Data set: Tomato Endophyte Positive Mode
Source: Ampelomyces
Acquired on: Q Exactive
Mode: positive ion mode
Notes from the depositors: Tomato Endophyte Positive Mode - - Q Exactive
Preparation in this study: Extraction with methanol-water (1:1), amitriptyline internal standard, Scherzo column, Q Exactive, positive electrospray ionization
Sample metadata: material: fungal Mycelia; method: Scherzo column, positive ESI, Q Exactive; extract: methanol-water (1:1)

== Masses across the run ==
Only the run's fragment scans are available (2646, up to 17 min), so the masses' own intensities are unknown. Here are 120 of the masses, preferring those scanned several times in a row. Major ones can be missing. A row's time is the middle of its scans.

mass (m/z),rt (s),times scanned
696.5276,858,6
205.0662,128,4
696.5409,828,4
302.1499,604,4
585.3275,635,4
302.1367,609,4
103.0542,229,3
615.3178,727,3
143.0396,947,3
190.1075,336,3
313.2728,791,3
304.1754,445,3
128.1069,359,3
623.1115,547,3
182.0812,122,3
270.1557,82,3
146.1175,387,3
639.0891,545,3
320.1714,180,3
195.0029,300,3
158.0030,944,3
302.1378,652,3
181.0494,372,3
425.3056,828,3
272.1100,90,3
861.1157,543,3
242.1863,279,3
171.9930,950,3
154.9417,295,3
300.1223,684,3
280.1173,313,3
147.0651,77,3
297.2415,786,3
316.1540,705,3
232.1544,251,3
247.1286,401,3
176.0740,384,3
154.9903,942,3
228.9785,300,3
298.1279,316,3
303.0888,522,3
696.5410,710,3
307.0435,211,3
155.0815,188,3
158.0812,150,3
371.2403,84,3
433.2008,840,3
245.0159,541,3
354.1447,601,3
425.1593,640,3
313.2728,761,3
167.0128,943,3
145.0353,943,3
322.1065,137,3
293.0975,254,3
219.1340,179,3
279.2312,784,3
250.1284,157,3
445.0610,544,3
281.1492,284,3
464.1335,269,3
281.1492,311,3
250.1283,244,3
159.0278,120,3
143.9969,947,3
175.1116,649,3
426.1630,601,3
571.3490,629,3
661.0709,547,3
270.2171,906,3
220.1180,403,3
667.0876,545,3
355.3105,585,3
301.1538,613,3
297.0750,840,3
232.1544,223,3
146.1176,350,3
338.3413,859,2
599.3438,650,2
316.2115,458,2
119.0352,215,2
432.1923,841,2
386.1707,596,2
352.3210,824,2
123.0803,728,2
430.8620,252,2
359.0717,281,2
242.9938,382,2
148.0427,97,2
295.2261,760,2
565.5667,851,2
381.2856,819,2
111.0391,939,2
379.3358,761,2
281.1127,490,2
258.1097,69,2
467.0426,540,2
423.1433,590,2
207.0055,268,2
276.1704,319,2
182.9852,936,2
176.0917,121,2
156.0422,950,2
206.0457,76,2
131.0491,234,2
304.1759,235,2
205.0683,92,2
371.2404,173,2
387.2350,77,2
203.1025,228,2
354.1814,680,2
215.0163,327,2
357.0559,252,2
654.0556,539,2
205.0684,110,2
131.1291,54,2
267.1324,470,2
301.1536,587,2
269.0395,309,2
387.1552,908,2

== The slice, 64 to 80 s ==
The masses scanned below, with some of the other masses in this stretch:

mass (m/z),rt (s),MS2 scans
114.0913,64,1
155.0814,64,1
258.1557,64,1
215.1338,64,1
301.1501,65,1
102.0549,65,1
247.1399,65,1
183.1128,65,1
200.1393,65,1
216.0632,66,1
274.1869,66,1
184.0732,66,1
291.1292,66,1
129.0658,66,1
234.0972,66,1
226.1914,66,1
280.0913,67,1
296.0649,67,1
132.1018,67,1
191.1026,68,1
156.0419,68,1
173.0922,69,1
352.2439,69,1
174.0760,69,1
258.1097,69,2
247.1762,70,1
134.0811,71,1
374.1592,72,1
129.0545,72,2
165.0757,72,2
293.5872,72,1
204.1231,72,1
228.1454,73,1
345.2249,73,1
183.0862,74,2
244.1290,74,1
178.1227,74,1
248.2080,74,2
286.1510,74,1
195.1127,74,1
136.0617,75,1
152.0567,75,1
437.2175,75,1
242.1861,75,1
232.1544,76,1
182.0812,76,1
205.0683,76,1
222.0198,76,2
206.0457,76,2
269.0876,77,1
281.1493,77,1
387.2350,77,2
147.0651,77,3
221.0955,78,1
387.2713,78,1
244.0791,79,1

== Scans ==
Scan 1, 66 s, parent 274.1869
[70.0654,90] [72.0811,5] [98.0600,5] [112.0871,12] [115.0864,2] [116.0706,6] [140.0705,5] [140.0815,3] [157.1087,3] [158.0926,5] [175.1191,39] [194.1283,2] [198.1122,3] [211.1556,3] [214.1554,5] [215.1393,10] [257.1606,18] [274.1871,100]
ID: C11H24N5O3+; most likely C11H23N5O3 as [M+H]+. No structure assigned. Class: Carboxylic acids and derivatives.
Peaks:
m/z 70.0654 C4H8N+
m/z 72.0811 C4H10N+
m/z 98.0600 C5H8NO+ (loss of C6H16N4O2)
m/z 112.0871 C5H10N3+ (loss of C6H14N2O3)
m/z 116.0706 C5H10NO2+ (loss of C6H14N4O)
m/z 140.0705 C7H10NO2+ (loss of C4H14N4O)
m/z 158.0926 C6H12N3O2+ (loss of C5H12N2O)
m/z 175.1191 C6H15N4O2+ (loss of C5H9NO)
m/z 214.1554 C10H20N3O2+ (loss of CH4N2O)
m/z 215.1393 C10H19N2O3+ (loss of CH5N3)
m/z 257.1606 C11H21N4O3+ (loss of NH3)
m/z 274.1871 precursor
Chance of each structure for C11H23N5O3 [M+H]+:
Arg-Val, CC(C)C(NC(=O)C(N)CCCNC(=N)N)C(=O)O, p=0.20
something else, p=0.80

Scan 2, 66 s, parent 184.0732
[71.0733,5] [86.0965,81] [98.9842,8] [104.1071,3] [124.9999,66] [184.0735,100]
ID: Level 2: Phosphocholine | C5H15NO4P | [M]+ | P(=O)(O)(O)OCC[N+](C)(C)C. Class: Organic nitrogen compounds / Organonitrogen compounds.
Peaks:
m/z 86.0965 C5H12N+ (loss of H3PO4)
m/z 98.9842 H4O4P+ (loss of C5H11N)
m/z 104.1071 C5H14NO+ choline
m/z 124.9999 C2H6O4P+ (loss of C3H9N)
m/z 184.0735 precursor

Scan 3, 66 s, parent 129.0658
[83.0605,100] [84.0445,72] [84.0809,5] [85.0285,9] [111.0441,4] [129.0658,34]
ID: The ion is C5H9N2O2+. Class: Carboxylic acids and derivatives.
Peaks:
m/z 83.0605 C4H7N2+ (loss of CH2O2)
m/z 84.0445 C4H6NO+ (loss of CH3NO)
m/z 85.0285 C4H5O2+ (loss of CH4N2)
m/z 129.0658 precursor

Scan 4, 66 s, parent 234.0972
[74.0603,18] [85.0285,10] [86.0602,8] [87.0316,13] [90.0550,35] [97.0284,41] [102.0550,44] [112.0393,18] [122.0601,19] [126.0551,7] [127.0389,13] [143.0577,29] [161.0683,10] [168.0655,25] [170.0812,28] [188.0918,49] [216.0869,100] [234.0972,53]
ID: The ion is C9H16NO6+. Class: Carboxylic acids and derivatives.
Peaks:
m/z 74.0603 C3H8NO+ (loss of C6H8O5)
m/z 85.0285 C4H5O2+ (loss of C5H11NO4)
m/z 86.0602 C4H8NO+ (loss of C5H8O5)
m/z 90.0550 C3H8NO2+ (loss of C6H8O4)
m/z 97.0284 C5H5O2+ (loss of C4H11NO4)
m/z 102.0550 C4H8NO2+ (loss of C5H8O4)
m/z 112.0393 C5H6NO2+ (loss of C4H10O4)
m/z 122.0601 C7H8NO+
m/z 126.0551 C6H8NO2+ (loss of C3H8O4)
m/z 127.0389 C6H7O3+ (loss of C3H9NO3)
m/z 168.0655 C8H10NO3+
m/z 170.0812 C8H12NO3+ (loss of CH2O2 + H2O)
m/z 188.0918 C8H14NO4+ (loss of CH2O2)
m/z 216.0869 C9H14NO5+ (loss of H2O)
m/z 234.0972 precursor

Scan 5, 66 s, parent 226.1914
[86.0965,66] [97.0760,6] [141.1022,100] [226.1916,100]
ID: C12H24N3O+; most likely C12H23N3O as [M+H]+. No structure assigned.
Peaks:
m/z 86.0965 C5H12N+ (loss of C7H12N2O)
m/z 97.0760 C5H9N2+ (loss of C7H15NO)
m/z 141.1022 C7H13N2O+ (loss of C5H11N)
m/z 226.1916 precursor

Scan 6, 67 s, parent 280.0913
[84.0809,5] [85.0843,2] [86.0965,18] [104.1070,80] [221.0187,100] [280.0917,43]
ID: Glycero-3-phosphocholine, C[N+](C)(C)CCOP(=O)([O-])OCC(O)CO; C8H20NO6P, [M+Na]+. No standard was run. Class: Glycerophospholipids.
Peaks:
m/z 84.0809 C5H10N+
m/z 86.0965 C5H12N+ (loss of C3H8NaO6P)
m/z 104.1070 C5H14NO+ choline
m/z 221.0187 C5H11NaO6P+ (piece *CCOP(=O)([O-])OCC(O)CO)
m/z 280.0917 precursor
Chance of each structure for C8H20NO6P [M+Na]+:
Glycero-3-phosphocholine, C[N+](C)(C)CCOP(=O)([O-])OCC(O)CO, p=0.98
something else, p=0.02

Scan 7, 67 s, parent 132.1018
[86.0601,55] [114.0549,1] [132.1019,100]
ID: The ion is C6H14NO2+.
Peaks:
m/z 86.0601 C4H8NO+ (loss of C2H6O)
m/z 132.1019 precursor

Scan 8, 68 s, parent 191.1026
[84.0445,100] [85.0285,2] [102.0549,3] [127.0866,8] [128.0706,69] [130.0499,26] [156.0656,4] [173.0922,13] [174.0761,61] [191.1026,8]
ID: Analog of Glutamylglycine (NC(CCC(=O)NCC(=O)O)C(=O)O); mass difference -13.9793, +H2 -O. Formula C7H14N2O4, [M+H]+. The scaffold is a hypothesis.
Peaks:
m/z 84.0445 C4H6NO+ (loss of C3H9NO3)
m/z 85.0285 C4H5O2+ (loss of C3H10N2O2)
m/z 102.0549 C4H8NO2+ (loss of C3H7NO2)
m/z 128.0706 C6H10NO2+ (loss of CH5NO2)
m/z 130.0499 C5H8NO3+ (loss of C2H7NO)
m/z 174.0761 C7H12NO4+ (loss of NH3)
m/z 191.1026 precursor

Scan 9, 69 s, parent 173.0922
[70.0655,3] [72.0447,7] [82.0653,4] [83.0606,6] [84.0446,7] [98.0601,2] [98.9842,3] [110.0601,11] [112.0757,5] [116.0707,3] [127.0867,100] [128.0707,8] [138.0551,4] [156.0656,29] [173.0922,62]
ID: Comes out with scan 8, and the two masses fit one molecule, C7H14N2O4, as [M+H]+ there and [M+H-H2O]+ here. That would make the ion C7H13N2O3+.
Peaks:
m/z 70.0655 C4H8N+ (loss of C3H5NO3)
m/z 72.0447 C3H6NO+ (loss of C4H7NO2)
m/z 83.0606 C4H7N2+ (loss of C3H6O3)
m/z 84.0446 C4H6NO+ (loss of C3H7NO2)
m/z 98.0601 C5H8NO+ (loss of C2H5NO2)
m/z 110.0601 C6H8NO+ (loss of CH5NO2)
m/z 127.0867 C6H11N2O+ (loss of CH2O2)
m/z 173.0922 precursor

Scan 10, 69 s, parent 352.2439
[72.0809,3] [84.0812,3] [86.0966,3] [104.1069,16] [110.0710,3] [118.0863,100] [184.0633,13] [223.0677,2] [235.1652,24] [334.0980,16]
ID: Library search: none. No formula scored well. Fragments with one fitting formula: 118.0863 C5H12NO2+, 104.1069 C5H14NO+. Possible markers: 104.1069 (choline).

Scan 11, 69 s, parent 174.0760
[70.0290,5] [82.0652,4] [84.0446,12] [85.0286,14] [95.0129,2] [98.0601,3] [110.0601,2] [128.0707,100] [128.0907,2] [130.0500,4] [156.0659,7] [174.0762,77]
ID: Elutes with scan 8, and the two masses fit one molecule, C7H14N2O4, as [M+H]+ there and [M+H-NH3]+ here. So this ion is probably C7H12NO4+.
Peaks:
m/z 70.0290 C3H4NO+ (loss of C4H8O3)
m/z 84.0446 C4H6NO+ (loss of C3H6O3)
m/z 85.0286 C4H5O2+ (loss of C3H7NO2)
m/z 128.0707 C6H10NO2+ (loss of CH2O2)
m/z 130.0500 C5H8NO3+ (loss of C2H4O)
m/z 156.0659 C7H10NO3+ (loss of H2O)
m/z 174.0762 precursor

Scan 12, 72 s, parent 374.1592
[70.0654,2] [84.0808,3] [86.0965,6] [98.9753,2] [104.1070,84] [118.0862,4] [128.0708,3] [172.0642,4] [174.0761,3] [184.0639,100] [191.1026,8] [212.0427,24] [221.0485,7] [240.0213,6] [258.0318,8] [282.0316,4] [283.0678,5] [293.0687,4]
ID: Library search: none. No formula scored well. Fragments with one fitting formula: 104.1070 C5H14NO+, 86.0965 C5H12N+. Possible markers: 104.1070 (choline).

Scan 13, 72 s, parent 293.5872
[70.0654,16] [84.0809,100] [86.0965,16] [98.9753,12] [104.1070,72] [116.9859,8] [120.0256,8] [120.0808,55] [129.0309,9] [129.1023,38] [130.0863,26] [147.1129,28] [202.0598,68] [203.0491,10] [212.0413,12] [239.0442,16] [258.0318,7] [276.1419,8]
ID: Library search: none. No formula scored well. Fragments with one fitting formula: 86.0965 C5H12N+, 84.0809 C5H10N+, 70.0654 C4H8N+. Possible markers: 86.0965 (leucine or isoleucine immonium), 84.0809 (lysine or pipecolate immonium), 70.0654 (proline immonium).

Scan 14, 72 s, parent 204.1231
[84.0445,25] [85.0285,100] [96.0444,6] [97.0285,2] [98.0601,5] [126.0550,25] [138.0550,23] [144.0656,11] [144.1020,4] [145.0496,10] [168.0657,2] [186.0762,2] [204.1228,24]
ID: The ion is C9H18NO4+. Class: Fatty Acyls.
Peaks:
m/z 84.0445 C4H6NO+ (loss of C5H12O3)
m/z 85.0285 C4H5O2+ (loss of C5H13NO2)
m/z 96.0444 C5H6NO+
m/z 98.0601 C5H8NO+ (loss of C4H10O3)
m/z 126.0550 C6H8NO2+
m/z 138.0550 C7H8NO2+
m/z 144.0656 C6H10NO3+ (loss of C3H8O)
m/z 145.0496 C6H9O4+ (loss of C3H9N)
m/z 204.1228 precursor

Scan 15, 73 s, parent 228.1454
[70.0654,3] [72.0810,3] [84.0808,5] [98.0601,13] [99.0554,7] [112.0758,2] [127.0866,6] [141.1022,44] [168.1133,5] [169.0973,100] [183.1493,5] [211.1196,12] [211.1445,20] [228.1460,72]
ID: The ion is C9H18N5O2+.
Peaks:
m/z 84.0808 C5H10N+ (loss of C4H8N4O2)
m/z 98.0601 C5H8NO+ (loss of C4H10N4O)
m/z 99.0554 C4H7N2O+ (loss of C5H11N3O)
m/z 127.0866 C6H11N2O+ (loss of C3H7N3O)
m/z 141.1022 C7H13N2O+ (loss of C2H5N3O)
m/z 168.1133 C8H14N3O+ (loss of CH4N2O)
m/z 169.0973 C8H13N2O2+ (loss of CH5N3)
m/z 211.1196 C9H15N4O2+ (loss of NH3)
m/z 228.1460 precursor

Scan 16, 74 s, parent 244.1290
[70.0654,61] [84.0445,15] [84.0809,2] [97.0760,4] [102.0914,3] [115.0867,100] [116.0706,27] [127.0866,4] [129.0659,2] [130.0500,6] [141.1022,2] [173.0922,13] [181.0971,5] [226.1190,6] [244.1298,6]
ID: C10H18N3O4+; most likely C10H17N3O4 as [M+H]+. No structure assigned.
Peaks:
m/z 70.0654 C4H8N+ (loss of C6H10N2O4)
m/z 84.0445 C4H6NO+ (loss of C6H12N2O3)
m/z 115.0867 C5H11N2O+ (loss of C5H7NO3)
m/z 116.0706 C5H10NO2+ (loss of C5H8N2O2)
m/z 130.0500 C5H8NO3+ (loss of C5H10N2O)
m/z 173.0922 C7H13N2O3+ (loss of C3H5NO)
m/z 181.0971 C9H13N2O2+ (loss of CH5NO2)
m/z 226.1190 C10H16N3O3+ (loss of H2O)
m/z 244.1298 precursor
Chance of each structure for C10H17N3O4 [M+H]+:
alanylglycyl-proline, CC(N)C(=O)NCC(=O)N1CCCC1C(=O)O, p=0.44
CC(N)C(=O)NCC(=O)OC(=O)C1CCCN1, p=0.03
CC(N)C(=O)N(CC(=O)O)C(=O)C1CCCN1, p=0.03
something else, p=0.50

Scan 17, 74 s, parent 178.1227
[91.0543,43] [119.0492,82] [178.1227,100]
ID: The ion is C11H16NO+.
Peaks:
m/z 91.0543 C7H7+ (loss of C4H9NO)
m/z 119.0492 C8H7O+ (loss of C3H9N)
m/z 178.1227 precursor
Chance of each structure for C11H16NO [M]+:
[(E)-2-(4-hydroxyphenyl)ethenyl]-trimethylazanium, C[N+](C)(C)C=Cc1ccc(O)cc1, p=0.12
trimethyl(phenacyl)azanium, C[N+](C)(C)CC(=O)c1ccccc1, p=0.10
trimethyl-(4-methylbenzoyl)azanium, Cc1ccc(C(=O)[N+](C)(C)C)cc1, p=0.06
(2-formylphenyl)methyl-trimethylazanium, C[N+](C)(C)Cc1ccccc1C=O, p=0.05
something else, p=0.67

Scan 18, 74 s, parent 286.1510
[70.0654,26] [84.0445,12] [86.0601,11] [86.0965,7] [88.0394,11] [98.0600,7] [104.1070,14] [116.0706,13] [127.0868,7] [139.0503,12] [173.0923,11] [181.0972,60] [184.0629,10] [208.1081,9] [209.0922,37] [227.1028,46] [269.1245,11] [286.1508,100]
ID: C11H20N5O4+; most likely C11H19N5O4 as [M+H]+. No structure assigned.
Peaks:
m/z 70.0654 C4H8N+
m/z 84.0445 C4H6NO+
m/z 86.0601 C4H8NO+
m/z 86.0965 C5H12N+
m/z 88.0394 C3H6NO2+ (loss of C8H14N4O2)
m/z 98.0600 C5H8NO+ (loss of C6H12N4O3)
m/z 104.1070 C5H14NO+ (loss of C6H6N4O3)
m/z 116.0706 C5H10NO2+ (loss of C6H10N4O2)
m/z 127.0868 C6H11N2O+ (loss of C5H9N3O3)
m/z 139.0503 C6H7N2O2+ (loss of C5H13N3O2)
m/z 173.0923 C7H13N2O3+ (loss of C4H7N3O)
m/z 181.0972 C9H13N2O2+ (loss of C2H7N3O2)
m/z 208.1081 C10H14N3O2+ (loss of CH6N2O2)
m/z 209.0922 C10H13N2O3+ (loss of CH7N3O)
m/z 227.1028 C10H15N2O4+ (loss of CH5N3)
m/z 269.1245 C11H17N4O4+ (loss of NH3)
m/z 286.1508 precursor
Chance of each structure for C11H19N5O4 [M+H]+:
cyclo(L-arginyl-glutamyl), N=C(N)NCCCC1NC(=O)C(CCC(=O)O)NC1=O, p=0.48
something else, p=0.52

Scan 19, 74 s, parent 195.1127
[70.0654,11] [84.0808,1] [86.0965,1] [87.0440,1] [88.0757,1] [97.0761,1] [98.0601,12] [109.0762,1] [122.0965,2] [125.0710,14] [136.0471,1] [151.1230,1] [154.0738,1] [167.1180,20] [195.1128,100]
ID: The ion is C10H15N2O2+. Class: Carboxylic acids and derivatives.
Peaks:
m/z 70.0654 C4H8N+ (loss of C6H7NO2)
m/z 84.0808 C5H10N+ (loss of C5H5NO2)
m/z 86.0965 C5H12N+ (loss of C5H3NO2)
m/z 87.0440 C4H7O2+ (loss of C6H8N2)
m/z 98.0601 C5H8NO+ (loss of C5H7NO)
m/z 122.0965 C8H12N+ (loss of C2H3NO2)
m/z 125.0710 C6H9N2O+ (loss of C4H6O)
m/z 167.1180 C9H15N2O+ (loss of CO)
m/z 195.1128 precursor

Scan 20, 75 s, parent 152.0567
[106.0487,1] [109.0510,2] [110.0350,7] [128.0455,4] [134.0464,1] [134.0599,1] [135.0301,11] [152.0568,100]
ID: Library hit: guanine; C5H5N5O; [M+H]+; Nc1nc(=O)c2[nH]cnc2[nH]1. Isomers are not excluded.
Peaks:
m/z 109.0510 C4H5N4+ (loss of HNCO)
m/z 110.0350 C4H4N3O+ (loss of CH2N2)
m/z 134.0464 C5H4N5+ (loss of H2O)
m/z 135.0301 C5H3N4O+ (loss of NH3)
m/z 152.0568 precursor

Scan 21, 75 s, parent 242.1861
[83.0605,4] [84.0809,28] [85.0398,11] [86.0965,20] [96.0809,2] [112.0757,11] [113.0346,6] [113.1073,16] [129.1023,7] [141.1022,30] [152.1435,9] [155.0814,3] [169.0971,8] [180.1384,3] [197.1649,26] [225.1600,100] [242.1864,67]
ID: C12H24N3O2+; most likely C12H23N3O2 as [M+H]+. No structure assigned.
Peaks:
m/z 84.0809 C5H10N+ (loss of C7H14N2O2)
m/z 85.0398 C3H5N2O+ (loss of C9H19NO)
m/z 86.0965 C5H12N+ (loss of C7H12N2O2)
m/z 112.0757 C6H10NO+ (loss of C6H14N2O)
m/z 113.0346 C4H5N2O2+ (loss of C8H19N)
m/z 113.1073 C6H13N2+ (loss of C6H11NO2)
m/z 129.1023 C6H13N2O+ (loss of C6H11NO)
m/z 141.1022 C7H13N2O+ (loss of C5H11NO)
m/z 152.1435 C10H18N+ (loss of C2H6N2O2)
m/z 169.0971 C8H13N2O2+ (loss of C4H11N)
m/z 197.1649 C11H21N2O+ (loss of CH3NO)
m/z 225.1600 C12H21N2O2+ (loss of NH3)
m/z 242.1864 precursor
Chance of each structure for C12H23N3O2 [M+H]+:
3-(4-aminobutyl)-6-(2-methylpropyl)piperazine-2,5-dione, CC(C)CC1NC(=O)C(CCCCN)NC1=O, p=0.23
3-(4-aminobutyl)-6-[(2S)-butan-2-yl]piperazine-2,5-dione, CCC(C)C1NC(=O)C(CCCCN)NC1=O (in silico), p=0.10
something else, p=0.67

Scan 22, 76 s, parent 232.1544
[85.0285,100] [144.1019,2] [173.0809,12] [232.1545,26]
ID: Level 3: CAR 4:0 | C11H21NO4 | [M+H]+.
Peaks:
m/z 85.0285 C4H5O2+ (loss of C7H17NO2)
m/z 173.0809 C8H13O4+ (loss of C3H9N)
m/z 232.1545 precursor

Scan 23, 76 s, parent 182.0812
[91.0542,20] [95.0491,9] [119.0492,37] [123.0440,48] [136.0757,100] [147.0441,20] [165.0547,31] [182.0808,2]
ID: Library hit: Tyrosine; C9H11NO3; [M+H]+; NC(Cc1ccc(O)cc1)C(=O)O.
Peaks:
m/z 91.0542 C7H7+ (loss of C2H5NO3)
m/z 95.0491 C6H7O+ (loss of C3H5NO2)
m/z 119.0492 C8H7O+ (loss of CH5NO2)
m/z 123.0440 C7H7O2+ (loss of C2H5NO)
m/z 136.0757 C8H10NO+ (loss of CH2O2)
m/z 147.0441 C9H7O2+ (loss of H2O + NH3)
m/z 165.0547 C9H9O3+ (loss of NH3)
m/z 182.0808 precursor

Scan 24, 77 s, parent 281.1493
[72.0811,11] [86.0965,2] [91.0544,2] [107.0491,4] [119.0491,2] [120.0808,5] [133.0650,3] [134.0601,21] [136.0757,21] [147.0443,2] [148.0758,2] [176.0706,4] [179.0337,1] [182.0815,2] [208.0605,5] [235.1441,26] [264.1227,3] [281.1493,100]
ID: C14H21N2O4+; most likely C14H20N2O4 as [M+H]+. No structure assigned. Class: Carboxylic acids and derivatives.
Peaks:
m/z 72.0811 C4H10N+
m/z 86.0965 C5H12N+ (loss of C9H9NO4)
m/z 91.0544 C7H7+ (loss of C7H14N2O4)
m/z 107.0491 C7H7O+ (loss of C7H14N2O3)
m/z 119.0491 C8H7O+ (loss of C6H14N2O3)
m/z 120.0808 C8H10N+ (loss of C6H11NO4)
m/z 133.0650 C9H9O+ (loss of C5H12N2O3)
m/z 134.0601 C8H8NO+ (loss of C6H13NO3)
m/z 136.0757 C8H10NO+ (loss of C6H11NO3)
m/z 147.0443 C9H7O2+ (loss of C5H14N2O2)
m/z 148.0758 C9H10NO+ (loss of C5H11NO3)
m/z 176.0706 C10H10NO2+ (loss of C4H11NO2)
m/z 179.0337 C9H7O4+ (loss of C5H14N2)
m/z 182.0815 C9H12NO3+ (loss of C5H9NO)
m/z 208.0605 C10H10NO4+ (loss of C4H11N)
m/z 235.1441 C13H19N2O2+ (loss of CH2O2)
m/z 264.1227 C14H18NO4+ (loss of NH3)
m/z 281.1493 precursor
Chance of each structure for C14H20N2O4 [M+H]+:
CCCNCC(=O)NC(Cc1ccc(O)cc1)C(=O)O, p=0.11
CC(C)NCC(=O)NC(Cc1ccc(O)cc1)C(=O)O, p=0.08
2-(5-aminopentanoylamino)-3-(4-hydroxyphenyl)propanoic acid, NCCCCC(=O)NC(Cc1ccc(O)cc1)C(=O)O, p=0.07
something else, p=0.74

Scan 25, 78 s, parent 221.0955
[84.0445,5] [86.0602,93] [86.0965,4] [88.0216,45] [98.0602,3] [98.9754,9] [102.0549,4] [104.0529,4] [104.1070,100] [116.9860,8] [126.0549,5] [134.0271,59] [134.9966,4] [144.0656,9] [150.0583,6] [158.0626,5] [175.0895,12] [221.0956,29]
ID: C8H17N2O3S+; most likely C8H16N2O3S as [M+H]+. No structure assigned.
Peaks:
m/z 84.0445 C4H6NO+ (loss of C4H11NO2S)
m/z 86.0602 C4H8NO+ (loss of C4H9NO2S)
m/z 88.0216 C3H6NS+ (loss of C5H11NO3)
m/z 104.1070 C5H14NO+ (loss of C3H3NO2S)
m/z 126.0549 C6H8NO2+
m/z 134.0271 C4H8NO2S+ (loss of C4H9NO)
m/z 144.0656 C6H10NO3+ (loss of C2H7NS)
m/z 150.0583 C5H12NO2S+ (loss of C3H5NO)
m/z 158.0626 C7H12NOS+ (loss of CH5NO2)
m/z 175.0895 C7H15N2OS+ (loss of CH2O2)
m/z 221.0956 precursor
Chance of each structure for C8H16N2O3S [M+H]+:
S-(2-acetamidoethyl)-homocysteine, CC(=O)NCCSCCC(N)C(=O)O, p=0.32
something else, p=0.68

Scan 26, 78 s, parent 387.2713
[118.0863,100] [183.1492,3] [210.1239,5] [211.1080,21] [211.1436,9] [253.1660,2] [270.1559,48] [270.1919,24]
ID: Ion formula probably C17H35N6O4+.
Peaks:
m/z 118.0863 C5H12NO2+
m/z 210.1239 C10H16N3O2+ (loss of C7H19N3O2)
m/z 211.1080 C10H15N2O3+ (loss of C7H20N4O)
m/z 211.1436 C11H19N2O2+ (loss of C6H16N4O2)
m/z 270.1559 C11H20N5O3+ (loss of C6H15NO)
m/z 270.1919 C12H24N5O2+ (loss of C5H11NO2)

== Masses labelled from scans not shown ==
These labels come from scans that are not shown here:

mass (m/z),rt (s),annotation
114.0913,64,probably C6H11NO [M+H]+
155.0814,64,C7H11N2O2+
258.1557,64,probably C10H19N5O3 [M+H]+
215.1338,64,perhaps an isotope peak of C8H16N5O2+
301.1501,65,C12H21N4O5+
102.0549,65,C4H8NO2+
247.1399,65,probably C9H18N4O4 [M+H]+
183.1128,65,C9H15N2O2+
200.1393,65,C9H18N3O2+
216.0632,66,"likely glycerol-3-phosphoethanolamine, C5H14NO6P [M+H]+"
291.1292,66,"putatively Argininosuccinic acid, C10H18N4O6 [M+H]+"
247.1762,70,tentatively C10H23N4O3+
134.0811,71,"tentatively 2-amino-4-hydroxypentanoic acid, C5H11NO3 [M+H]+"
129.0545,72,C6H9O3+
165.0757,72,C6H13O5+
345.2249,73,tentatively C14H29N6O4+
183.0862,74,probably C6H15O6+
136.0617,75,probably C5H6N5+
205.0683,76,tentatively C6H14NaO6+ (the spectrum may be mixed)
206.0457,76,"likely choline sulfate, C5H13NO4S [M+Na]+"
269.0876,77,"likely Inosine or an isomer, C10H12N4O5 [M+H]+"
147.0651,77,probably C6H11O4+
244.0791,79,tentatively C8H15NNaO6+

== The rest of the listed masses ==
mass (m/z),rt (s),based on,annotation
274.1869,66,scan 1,probably C11H23N5O3 [M+H]+
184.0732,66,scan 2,"putatively Phosphocholine, C5H15NO4P [M]+"
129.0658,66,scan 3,C5H9N2O2+
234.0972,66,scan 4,C9H16NO6+
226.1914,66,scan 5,probably C12H23N3O [M+H]+
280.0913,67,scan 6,"Glycero-3-phosphocholine, C8H20NO6P [M+Na]+"
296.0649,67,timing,probably [M+K]+ of the molecule that gives 280.0913 (Glycero-3-phosphocholine)
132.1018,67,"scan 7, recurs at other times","C6H14NO2+ (perhaps background, or a peak's tail)"
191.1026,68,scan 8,probably C7H14N2O4 [M+H]+
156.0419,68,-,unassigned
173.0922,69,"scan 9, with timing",probably [M+H-H2O]+ of the molecule that gives 191.1026 (C7H14N2O4)
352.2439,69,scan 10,unassigned
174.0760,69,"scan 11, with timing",probably [M+H-NH3]+ of the molecule that gives 191.1026 (C7H14N2O4)
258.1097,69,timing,probably [M+H]+ of the molecule that gives 280.0913 (Glycero-3-phosphocholine)
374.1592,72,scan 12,unassigned
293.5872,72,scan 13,unassigned
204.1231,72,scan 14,C9H18NO4+
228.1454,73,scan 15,C9H18N5O2+
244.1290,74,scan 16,probably C10H17N3O4 [M+H]+
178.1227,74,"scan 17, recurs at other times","C11H16NO+ (perhaps background, or a peak's tail)"
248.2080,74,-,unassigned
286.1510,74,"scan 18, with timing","probably C11H19N5O4 [M+H]+, though it may just be [M+2Na-H]+ of the molecule that gives 242.1861 (C12H23N3O2)"
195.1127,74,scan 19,C10H15N2O2+
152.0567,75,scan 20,"putatively guanine, C5H5N5O [M+H]+"
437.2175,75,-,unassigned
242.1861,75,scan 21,probably C12H23N3O2 [M+H]+
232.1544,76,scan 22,"CAR 4:0, C11H21NO4 [M+H]+"
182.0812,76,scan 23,"putatively Tyrosine, C9H11NO3 [M+H]+"
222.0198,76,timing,probably [M+K]+ of the molecule that gives 206.0457 (likely choline sulfate)
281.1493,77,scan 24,probably C14H20N2O4 [M+H]+
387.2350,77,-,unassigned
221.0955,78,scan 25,probably C8H16N2O3S [M+H]+
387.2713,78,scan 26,tentatively C17H35N6O4+

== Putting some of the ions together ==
- At 67 s, 3 masses probably come from one molecule, Glycero-3-phosphocholine (C8H20NO6P): 280.0913 [M+Na]+, 258.1097 [M+H]+ and 296.0649 [M+K]+.
- At 68 s, 3 masses probably come from one molecule, C7H14N2O4: 191.1026 [M+H]+, 173.0922 [M+H-H2O]+ and 174.0760 [M+H-NH3]+.
- At 76 s, 2 masses probably come from one molecule, likely choline sulfate (C5H13NO4S): 206.0457 [M+Na]+ and 222.0198 [M+K]+.